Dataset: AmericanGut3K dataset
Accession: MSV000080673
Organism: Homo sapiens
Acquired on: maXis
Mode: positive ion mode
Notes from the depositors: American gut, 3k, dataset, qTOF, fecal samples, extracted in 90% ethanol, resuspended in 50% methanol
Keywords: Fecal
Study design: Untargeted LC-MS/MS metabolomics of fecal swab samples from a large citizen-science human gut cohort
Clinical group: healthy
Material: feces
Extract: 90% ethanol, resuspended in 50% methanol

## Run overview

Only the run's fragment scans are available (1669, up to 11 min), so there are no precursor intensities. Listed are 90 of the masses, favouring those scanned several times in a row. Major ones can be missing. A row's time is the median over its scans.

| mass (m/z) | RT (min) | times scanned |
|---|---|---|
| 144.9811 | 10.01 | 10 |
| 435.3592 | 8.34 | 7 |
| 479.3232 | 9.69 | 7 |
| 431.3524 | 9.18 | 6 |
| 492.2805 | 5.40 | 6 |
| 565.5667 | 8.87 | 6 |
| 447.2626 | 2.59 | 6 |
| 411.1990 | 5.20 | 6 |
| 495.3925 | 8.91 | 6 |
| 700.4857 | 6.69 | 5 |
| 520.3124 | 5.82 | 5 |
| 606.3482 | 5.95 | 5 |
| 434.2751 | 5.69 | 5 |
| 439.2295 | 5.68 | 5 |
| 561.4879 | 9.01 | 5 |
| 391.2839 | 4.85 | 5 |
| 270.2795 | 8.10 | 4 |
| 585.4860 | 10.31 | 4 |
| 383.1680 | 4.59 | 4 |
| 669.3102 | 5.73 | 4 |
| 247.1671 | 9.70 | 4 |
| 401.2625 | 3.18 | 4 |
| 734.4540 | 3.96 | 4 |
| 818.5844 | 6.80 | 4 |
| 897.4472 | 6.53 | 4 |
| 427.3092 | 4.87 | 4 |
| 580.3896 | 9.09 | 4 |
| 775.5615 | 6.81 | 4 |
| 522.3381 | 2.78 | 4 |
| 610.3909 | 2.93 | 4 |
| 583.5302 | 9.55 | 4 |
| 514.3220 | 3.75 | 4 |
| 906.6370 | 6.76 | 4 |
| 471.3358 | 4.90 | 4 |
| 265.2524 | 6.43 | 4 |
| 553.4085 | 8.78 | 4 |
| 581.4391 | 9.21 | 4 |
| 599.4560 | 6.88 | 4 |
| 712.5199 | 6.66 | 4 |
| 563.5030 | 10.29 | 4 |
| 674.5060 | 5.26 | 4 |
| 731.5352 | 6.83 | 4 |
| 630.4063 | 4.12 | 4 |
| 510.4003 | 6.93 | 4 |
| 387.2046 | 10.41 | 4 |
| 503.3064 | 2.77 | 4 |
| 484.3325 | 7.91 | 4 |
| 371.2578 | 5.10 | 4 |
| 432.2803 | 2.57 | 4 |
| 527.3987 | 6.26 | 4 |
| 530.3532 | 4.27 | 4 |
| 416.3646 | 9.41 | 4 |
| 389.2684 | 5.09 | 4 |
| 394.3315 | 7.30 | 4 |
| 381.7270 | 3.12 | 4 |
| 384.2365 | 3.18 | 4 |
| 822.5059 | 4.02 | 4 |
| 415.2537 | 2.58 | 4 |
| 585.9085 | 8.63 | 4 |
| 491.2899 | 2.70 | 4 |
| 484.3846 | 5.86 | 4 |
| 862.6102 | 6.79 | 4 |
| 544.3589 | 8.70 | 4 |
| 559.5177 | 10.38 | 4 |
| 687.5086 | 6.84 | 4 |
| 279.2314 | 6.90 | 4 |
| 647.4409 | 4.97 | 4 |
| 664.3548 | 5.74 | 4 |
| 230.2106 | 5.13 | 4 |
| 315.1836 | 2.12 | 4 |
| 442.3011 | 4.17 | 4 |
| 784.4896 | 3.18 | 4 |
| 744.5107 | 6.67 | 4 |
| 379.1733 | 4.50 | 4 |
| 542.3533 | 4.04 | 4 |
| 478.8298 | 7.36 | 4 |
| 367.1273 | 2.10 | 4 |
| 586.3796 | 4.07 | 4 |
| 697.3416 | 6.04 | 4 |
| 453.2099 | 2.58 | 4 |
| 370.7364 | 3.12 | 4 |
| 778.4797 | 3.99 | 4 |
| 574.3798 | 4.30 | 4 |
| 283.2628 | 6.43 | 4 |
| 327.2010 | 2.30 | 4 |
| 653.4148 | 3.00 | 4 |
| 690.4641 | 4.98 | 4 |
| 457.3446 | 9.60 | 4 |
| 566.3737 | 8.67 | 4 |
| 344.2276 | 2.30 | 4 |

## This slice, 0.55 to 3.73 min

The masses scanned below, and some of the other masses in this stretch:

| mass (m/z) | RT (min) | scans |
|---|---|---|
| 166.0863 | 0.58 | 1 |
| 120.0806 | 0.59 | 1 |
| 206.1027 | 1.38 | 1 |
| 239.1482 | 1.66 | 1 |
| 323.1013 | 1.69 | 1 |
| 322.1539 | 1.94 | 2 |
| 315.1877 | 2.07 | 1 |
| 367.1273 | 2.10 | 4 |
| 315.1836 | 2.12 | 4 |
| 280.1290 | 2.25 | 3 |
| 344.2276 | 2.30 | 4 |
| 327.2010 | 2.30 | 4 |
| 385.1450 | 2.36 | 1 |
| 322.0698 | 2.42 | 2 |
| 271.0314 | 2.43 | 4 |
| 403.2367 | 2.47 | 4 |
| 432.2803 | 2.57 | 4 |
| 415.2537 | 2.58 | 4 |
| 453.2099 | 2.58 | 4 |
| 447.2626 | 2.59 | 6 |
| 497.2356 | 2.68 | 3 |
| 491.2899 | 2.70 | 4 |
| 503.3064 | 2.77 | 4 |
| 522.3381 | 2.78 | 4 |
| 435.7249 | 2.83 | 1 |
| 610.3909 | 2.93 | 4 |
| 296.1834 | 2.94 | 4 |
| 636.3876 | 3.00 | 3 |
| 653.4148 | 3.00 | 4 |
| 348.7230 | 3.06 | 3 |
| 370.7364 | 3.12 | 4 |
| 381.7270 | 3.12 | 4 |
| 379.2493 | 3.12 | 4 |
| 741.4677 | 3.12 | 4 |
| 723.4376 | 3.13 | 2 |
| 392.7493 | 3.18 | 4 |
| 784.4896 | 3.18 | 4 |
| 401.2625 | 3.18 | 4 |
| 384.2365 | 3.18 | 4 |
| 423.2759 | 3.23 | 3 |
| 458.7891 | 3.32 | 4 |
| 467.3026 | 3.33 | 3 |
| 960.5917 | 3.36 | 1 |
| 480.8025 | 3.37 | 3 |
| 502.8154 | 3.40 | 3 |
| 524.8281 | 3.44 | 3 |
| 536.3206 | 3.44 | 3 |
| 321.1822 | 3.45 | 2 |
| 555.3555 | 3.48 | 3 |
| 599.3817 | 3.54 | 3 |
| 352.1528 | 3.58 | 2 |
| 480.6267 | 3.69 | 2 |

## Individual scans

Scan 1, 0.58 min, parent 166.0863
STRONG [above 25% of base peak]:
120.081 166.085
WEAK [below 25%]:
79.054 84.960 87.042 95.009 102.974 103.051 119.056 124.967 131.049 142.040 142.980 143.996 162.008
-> [M+H]+ of C9H11NO2, probably Phenylalanine, NC(Cc1ccccc1)C(=O)O. Class: Carboxylic acids and derivatives. This scan alone may not settle the call.
Peaks: 166.085 = precursor; 131.049 = C9H7O+ loss of H2O + NH3; 120.081 = C8H10N+ phenylalanine immonium; 79.054 = C6H7+ loss of C3H5NO2
Structure candidates for C9H11NO2 [M+H]+, most likely first: Phenylalanine, NC(Cc1ccccc1)C(=O)O 0.88; not listed 0.12

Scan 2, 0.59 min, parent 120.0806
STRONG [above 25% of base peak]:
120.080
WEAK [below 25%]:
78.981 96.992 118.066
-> Best ion formula, uncertain: C8H10N+.

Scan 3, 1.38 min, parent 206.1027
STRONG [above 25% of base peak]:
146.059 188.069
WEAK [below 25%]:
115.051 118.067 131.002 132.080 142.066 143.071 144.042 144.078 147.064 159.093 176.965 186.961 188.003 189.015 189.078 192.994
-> Fragments with one fitting formula: 143.071 C7H11O3+, 132.080 C9H10N+.

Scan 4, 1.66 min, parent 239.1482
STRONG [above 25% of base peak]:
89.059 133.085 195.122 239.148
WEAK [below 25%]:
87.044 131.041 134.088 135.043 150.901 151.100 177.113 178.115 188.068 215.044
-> [M+H]+ of C10H22O6, probably pentaethylene glycol, OCCOCCOCCOCCOCCO. Class: Organooxygen compounds. This scan alone may not settle the call.
Peaks: 239.148 = precursor; 195.122 = C8H19O5+ loss of C2H4O; 133.085 = C6H13O3+; 89.059 = C4H9O2+; 87.044 = C4H7O2+
Structure candidates for C10H22O6 [M+H]+, most likely first: pentaethylene glycol, OCCOCCOCCOCCOCCO 0.86; not listed 0.14

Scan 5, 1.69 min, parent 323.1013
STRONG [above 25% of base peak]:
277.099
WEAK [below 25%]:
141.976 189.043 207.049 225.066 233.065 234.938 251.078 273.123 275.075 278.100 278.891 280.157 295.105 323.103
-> Best ion formula, uncertain: C18H15N2O4+. This scan alone may not settle the call.

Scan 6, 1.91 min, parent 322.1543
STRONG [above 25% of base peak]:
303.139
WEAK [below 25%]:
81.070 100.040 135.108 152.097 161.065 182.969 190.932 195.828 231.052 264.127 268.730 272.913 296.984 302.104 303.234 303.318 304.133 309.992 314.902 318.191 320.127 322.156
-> Best ion formula, uncertain: C19H20N3O2+. This scan alone may not settle the call.

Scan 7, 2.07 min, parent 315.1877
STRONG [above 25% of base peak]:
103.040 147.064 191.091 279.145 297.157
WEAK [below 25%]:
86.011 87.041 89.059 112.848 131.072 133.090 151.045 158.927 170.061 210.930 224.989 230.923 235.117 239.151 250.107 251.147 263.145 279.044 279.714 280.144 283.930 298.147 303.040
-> Fragments with one fitting formula: 103.040 C4H7O3+, 89.059 C4H9O2+. Often a marker: 89.059 (polyethylene glycol unit); isomers are possible.

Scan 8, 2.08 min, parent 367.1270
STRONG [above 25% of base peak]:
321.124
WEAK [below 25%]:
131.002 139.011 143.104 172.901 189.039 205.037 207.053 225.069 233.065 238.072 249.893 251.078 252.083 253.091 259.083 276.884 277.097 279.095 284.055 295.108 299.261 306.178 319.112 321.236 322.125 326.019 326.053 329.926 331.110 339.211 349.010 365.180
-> Best ion formula, uncertain: C20H19N2O5+. This scan alone may not settle the call.
Peaks: 321.124 = C19H17N2O3+ loss of CH2O2; 295.108 = C17H15N2O3+ loss of C3H4O2; 279.095 = C13H15N2O5+ loss of C7H4; 277.097 = C17H13N2O2+ loss of C3H6O3; 251.078 = C12H13NO5+•; 207.053 = C10H9NO4+•

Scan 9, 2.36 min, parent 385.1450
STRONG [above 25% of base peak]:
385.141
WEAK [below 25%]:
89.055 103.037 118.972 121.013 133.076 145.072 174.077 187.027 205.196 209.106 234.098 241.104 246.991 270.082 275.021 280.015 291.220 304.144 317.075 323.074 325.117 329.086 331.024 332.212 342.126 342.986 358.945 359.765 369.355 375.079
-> Best ion formula, uncertain: C17H25N2O6S+. This scan alone may not settle the call.

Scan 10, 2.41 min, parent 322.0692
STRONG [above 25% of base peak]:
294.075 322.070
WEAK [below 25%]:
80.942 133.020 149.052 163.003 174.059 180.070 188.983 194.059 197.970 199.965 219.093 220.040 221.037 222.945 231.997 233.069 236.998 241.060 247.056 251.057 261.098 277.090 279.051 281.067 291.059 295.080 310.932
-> Best ion formula, uncertain: C18H12NO5+. This scan alone may not settle the call.

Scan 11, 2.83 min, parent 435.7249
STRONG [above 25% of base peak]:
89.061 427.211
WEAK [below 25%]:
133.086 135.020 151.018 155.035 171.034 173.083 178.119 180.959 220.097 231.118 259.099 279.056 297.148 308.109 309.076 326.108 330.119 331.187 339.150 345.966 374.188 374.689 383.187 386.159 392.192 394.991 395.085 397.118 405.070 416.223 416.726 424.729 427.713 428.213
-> Fragments with one fitting formula: 133.086 C6H13O3+. Often a marker: 133.086 (polyethylene glycol unit); isomers are possible.

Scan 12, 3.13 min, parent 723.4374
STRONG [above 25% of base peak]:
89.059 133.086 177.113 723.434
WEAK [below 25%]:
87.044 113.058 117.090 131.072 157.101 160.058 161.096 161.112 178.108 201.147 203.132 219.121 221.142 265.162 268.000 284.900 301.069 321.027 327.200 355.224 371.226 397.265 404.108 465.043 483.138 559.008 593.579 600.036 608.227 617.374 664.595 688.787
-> HO-PEG16-OH, OCCOCCOCCOCCOCCOCCOCCOCCOCCOCCOCCOCCOCCOCCOCCOCCO; C32H66O17, [M+H]+. No standard was run. Class: Organooxygen compounds.
Peaks: 723.434 = precursor; 617.374 = C28H57O14+; 371.226 = C16H35O9+; 355.224 = C23H31O3+; 327.200 = C14H31O8+; 301.069 = C16H13O6+; 265.162 = C12H25O6+; 219.121 = C10H19O5+; 201.147 = C11H21O3+; 177.113 = C8H17O4+; 161.096 = C11H13O+; 157.101 = C12H13+; 133.086 = C6H13O3+; 117.090 = C6H13O2+; 89.059 = C4H9O2+; 87.044 = C4H7O2+
Structure candidates for C32H66O17 [M+H]+, most likely first: HO-PEG16-OH, OCCOCCOCCOCCOCCOCCOCCOCCOCCOCCOCCOCCOCCOCCOCCOCCO 0.91; not listed 0.09

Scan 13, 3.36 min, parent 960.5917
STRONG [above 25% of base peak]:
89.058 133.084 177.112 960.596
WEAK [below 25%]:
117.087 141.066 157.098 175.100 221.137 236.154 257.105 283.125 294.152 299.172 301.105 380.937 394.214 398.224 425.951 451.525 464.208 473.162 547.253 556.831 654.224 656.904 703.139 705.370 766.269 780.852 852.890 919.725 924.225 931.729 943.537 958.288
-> Best ion formula, uncertain: C42H90NO22+. This scan alone may not settle the call.

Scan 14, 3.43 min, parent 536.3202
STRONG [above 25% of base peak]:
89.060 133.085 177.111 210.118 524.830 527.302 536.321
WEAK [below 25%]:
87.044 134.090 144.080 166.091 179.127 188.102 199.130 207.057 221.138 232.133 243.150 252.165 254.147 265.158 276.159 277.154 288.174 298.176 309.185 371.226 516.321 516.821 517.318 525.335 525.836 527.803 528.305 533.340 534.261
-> Fragments with one fitting formula: 144.080 C10H10N+, 89.060 C4H9O2+, 87.044 C4H7O2+. Often a marker: 89.060 (polyethylene glycol unit); isomers are possible.

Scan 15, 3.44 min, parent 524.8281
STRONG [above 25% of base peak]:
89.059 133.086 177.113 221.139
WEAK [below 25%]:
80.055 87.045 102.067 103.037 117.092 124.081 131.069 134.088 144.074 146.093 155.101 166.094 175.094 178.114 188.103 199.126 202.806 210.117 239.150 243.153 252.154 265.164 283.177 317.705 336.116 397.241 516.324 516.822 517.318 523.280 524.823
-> Fragments with one fitting formula: 117.092 C6H13O2+, 89.059 C4H9O2+, 87.045 C4H7O2+. Often a marker: 89.059 (polyethylene glycol unit); isomers are possible.

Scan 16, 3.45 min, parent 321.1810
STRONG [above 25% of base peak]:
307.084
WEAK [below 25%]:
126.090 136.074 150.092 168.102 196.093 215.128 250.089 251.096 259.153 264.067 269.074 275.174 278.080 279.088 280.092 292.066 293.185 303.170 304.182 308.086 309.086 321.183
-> Best ion formula, uncertain: C17H25N2O4+. Some main peaks are unassigned, so the spectrum may be mixed.

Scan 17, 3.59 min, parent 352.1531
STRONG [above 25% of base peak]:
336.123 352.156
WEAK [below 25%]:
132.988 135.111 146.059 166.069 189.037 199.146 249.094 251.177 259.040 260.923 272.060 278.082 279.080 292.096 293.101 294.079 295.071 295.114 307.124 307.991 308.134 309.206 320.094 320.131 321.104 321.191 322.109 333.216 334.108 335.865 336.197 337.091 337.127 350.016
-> Ion formula C21H22NO4+; adduct and structure open.
Peaks: 352.156 = precursor; 336.123 = C20H18NO4+ loss of CH4; 322.109 = C19H16NO4+ loss of C2H6; 292.096 = C18H14NO3+ loss of C3H8O; 278.082 = C17H12NO3+ loss of C4H10O; 146.059 = C9H8NO+

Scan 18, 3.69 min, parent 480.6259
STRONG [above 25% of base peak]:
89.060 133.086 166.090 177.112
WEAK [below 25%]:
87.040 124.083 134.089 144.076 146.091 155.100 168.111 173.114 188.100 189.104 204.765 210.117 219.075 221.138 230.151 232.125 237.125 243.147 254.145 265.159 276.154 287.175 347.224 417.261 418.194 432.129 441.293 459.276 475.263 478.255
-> Fragments with one fitting formula: 146.091 C5H12N3O2+, 133.086 C6H13O3+, 89.060 C4H9O2+. Often a marker: 133.086 (polyethylene glycol unit), 89.060 (polyethylene glycol unit); isomers are possible.

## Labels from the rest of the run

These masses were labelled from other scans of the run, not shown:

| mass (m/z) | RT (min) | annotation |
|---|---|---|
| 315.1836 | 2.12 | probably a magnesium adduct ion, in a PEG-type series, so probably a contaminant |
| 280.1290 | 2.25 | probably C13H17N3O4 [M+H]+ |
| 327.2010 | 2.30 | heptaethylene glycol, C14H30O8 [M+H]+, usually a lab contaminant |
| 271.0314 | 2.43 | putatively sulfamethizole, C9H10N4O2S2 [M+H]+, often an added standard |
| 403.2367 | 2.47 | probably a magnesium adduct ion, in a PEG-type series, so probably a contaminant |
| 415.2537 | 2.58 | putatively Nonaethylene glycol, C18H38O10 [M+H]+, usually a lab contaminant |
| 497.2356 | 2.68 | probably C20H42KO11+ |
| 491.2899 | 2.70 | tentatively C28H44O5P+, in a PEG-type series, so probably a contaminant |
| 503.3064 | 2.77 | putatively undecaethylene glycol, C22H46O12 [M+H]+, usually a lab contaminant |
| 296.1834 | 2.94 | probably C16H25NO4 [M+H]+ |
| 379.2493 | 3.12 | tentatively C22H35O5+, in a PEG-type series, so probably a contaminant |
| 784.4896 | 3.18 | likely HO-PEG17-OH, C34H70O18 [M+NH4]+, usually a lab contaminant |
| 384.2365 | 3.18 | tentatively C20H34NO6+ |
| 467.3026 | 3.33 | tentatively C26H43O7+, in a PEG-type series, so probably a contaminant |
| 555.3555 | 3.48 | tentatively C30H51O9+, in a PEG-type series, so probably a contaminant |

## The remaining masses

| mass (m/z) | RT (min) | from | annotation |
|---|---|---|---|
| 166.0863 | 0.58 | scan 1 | likely Phenylalanine, C9H11NO2 [M+H]+ |
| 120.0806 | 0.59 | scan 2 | tentatively C8H10N+ |
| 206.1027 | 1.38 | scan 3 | unknown |
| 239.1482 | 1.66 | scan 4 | likely pentaethylene glycol, C10H22O6 [M+H]+, usually a lab contaminant |
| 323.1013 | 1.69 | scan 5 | tentatively C18H15N2O4+ |
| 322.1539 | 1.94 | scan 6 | tentatively C19H20N3O2+ |
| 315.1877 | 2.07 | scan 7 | unknown |
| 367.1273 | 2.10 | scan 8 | tentatively C20H19N2O5+ |
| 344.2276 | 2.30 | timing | probably [M+NH4]+ of the molecule that gives 327.2010 (heptaethylene glycol), usually a lab contaminant |
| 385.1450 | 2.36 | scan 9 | tentatively C17H25N2O6S+ |
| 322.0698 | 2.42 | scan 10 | tentatively C18H12NO5+ |
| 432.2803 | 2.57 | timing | probably [M+NH4]+ of the molecule that gives 415.2537 (putatively Nonaethylene glycol), usually a lab contaminant |
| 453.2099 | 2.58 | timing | probably [M+K]+ of the molecule that gives 415.2537 (putatively Nonaethylene glycol), usually a lab contaminant |
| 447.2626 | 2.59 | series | likely an ethoxylated polymer, in a series 44.026 Da apart in neutral mass |
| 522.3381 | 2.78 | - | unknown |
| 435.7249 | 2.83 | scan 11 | unknown |
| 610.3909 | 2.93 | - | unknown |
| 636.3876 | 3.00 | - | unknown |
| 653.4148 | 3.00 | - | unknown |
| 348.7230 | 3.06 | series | likely an ethoxylated polymer, in a series 44.026 Da apart in neutral mass |
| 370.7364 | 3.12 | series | likely an ethoxylated polymer, in a series 44.026 Da apart in neutral mass |
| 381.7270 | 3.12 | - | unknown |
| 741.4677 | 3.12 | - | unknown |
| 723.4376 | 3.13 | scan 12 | HO-PEG16-OH, C32H66O17 [M+H]+, usually a lab contaminant |
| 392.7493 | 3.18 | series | likely an ethoxylated polymer, in a series 44.026 Da apart in neutral mass |
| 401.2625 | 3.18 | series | likely an ethoxylated polymer, in a series 44.026 Da apart in neutral mass |
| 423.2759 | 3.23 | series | likely an ethoxylated polymer, in a series 44.026 Da apart in neutral mass |
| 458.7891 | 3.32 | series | likely an ethoxylated polymer, in a series 44.026 Da apart in neutral mass |
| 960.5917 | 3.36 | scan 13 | tentatively C42H90NO22+, in a PEG-type series, so probably a contaminant |
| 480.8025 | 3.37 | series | likely an ethoxylated polymer, in a series 44.026 Da apart in neutral mass |
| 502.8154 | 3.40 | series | likely an ethoxylated polymer, in a series 44.026 Da apart in neutral mass |
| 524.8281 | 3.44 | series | likely an ethoxylated polymer, in a series 44.026 Da apart in neutral mass |
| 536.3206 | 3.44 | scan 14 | unknown |
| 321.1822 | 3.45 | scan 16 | tentatively C17H25N2O4+ (the spectrum may be mixed) |
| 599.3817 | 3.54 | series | likely an ethoxylated polymer, in a series 44.026 Da apart in neutral mass |
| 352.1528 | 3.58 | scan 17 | C21H22NO4+ |
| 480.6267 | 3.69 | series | likely an ethoxylated polymer, in a series 44.026 Da apart in neutral mass |

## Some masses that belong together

- At 2.30 min, 2 masses probably come from one molecule, heptaethylene glycol (C14H30O8), usually a lab contaminant: 327.2010 [M+H]+ and 344.2276 [M+NH4]+.
- At 2.58 min, 3 masses probably come from one molecule, putatively Nonaethylene glycol (C18H38O10), usually a lab contaminant: 415.2537 [M+H]+, 432.2803 [M+NH4]+ and 453.2099 [M+K]+.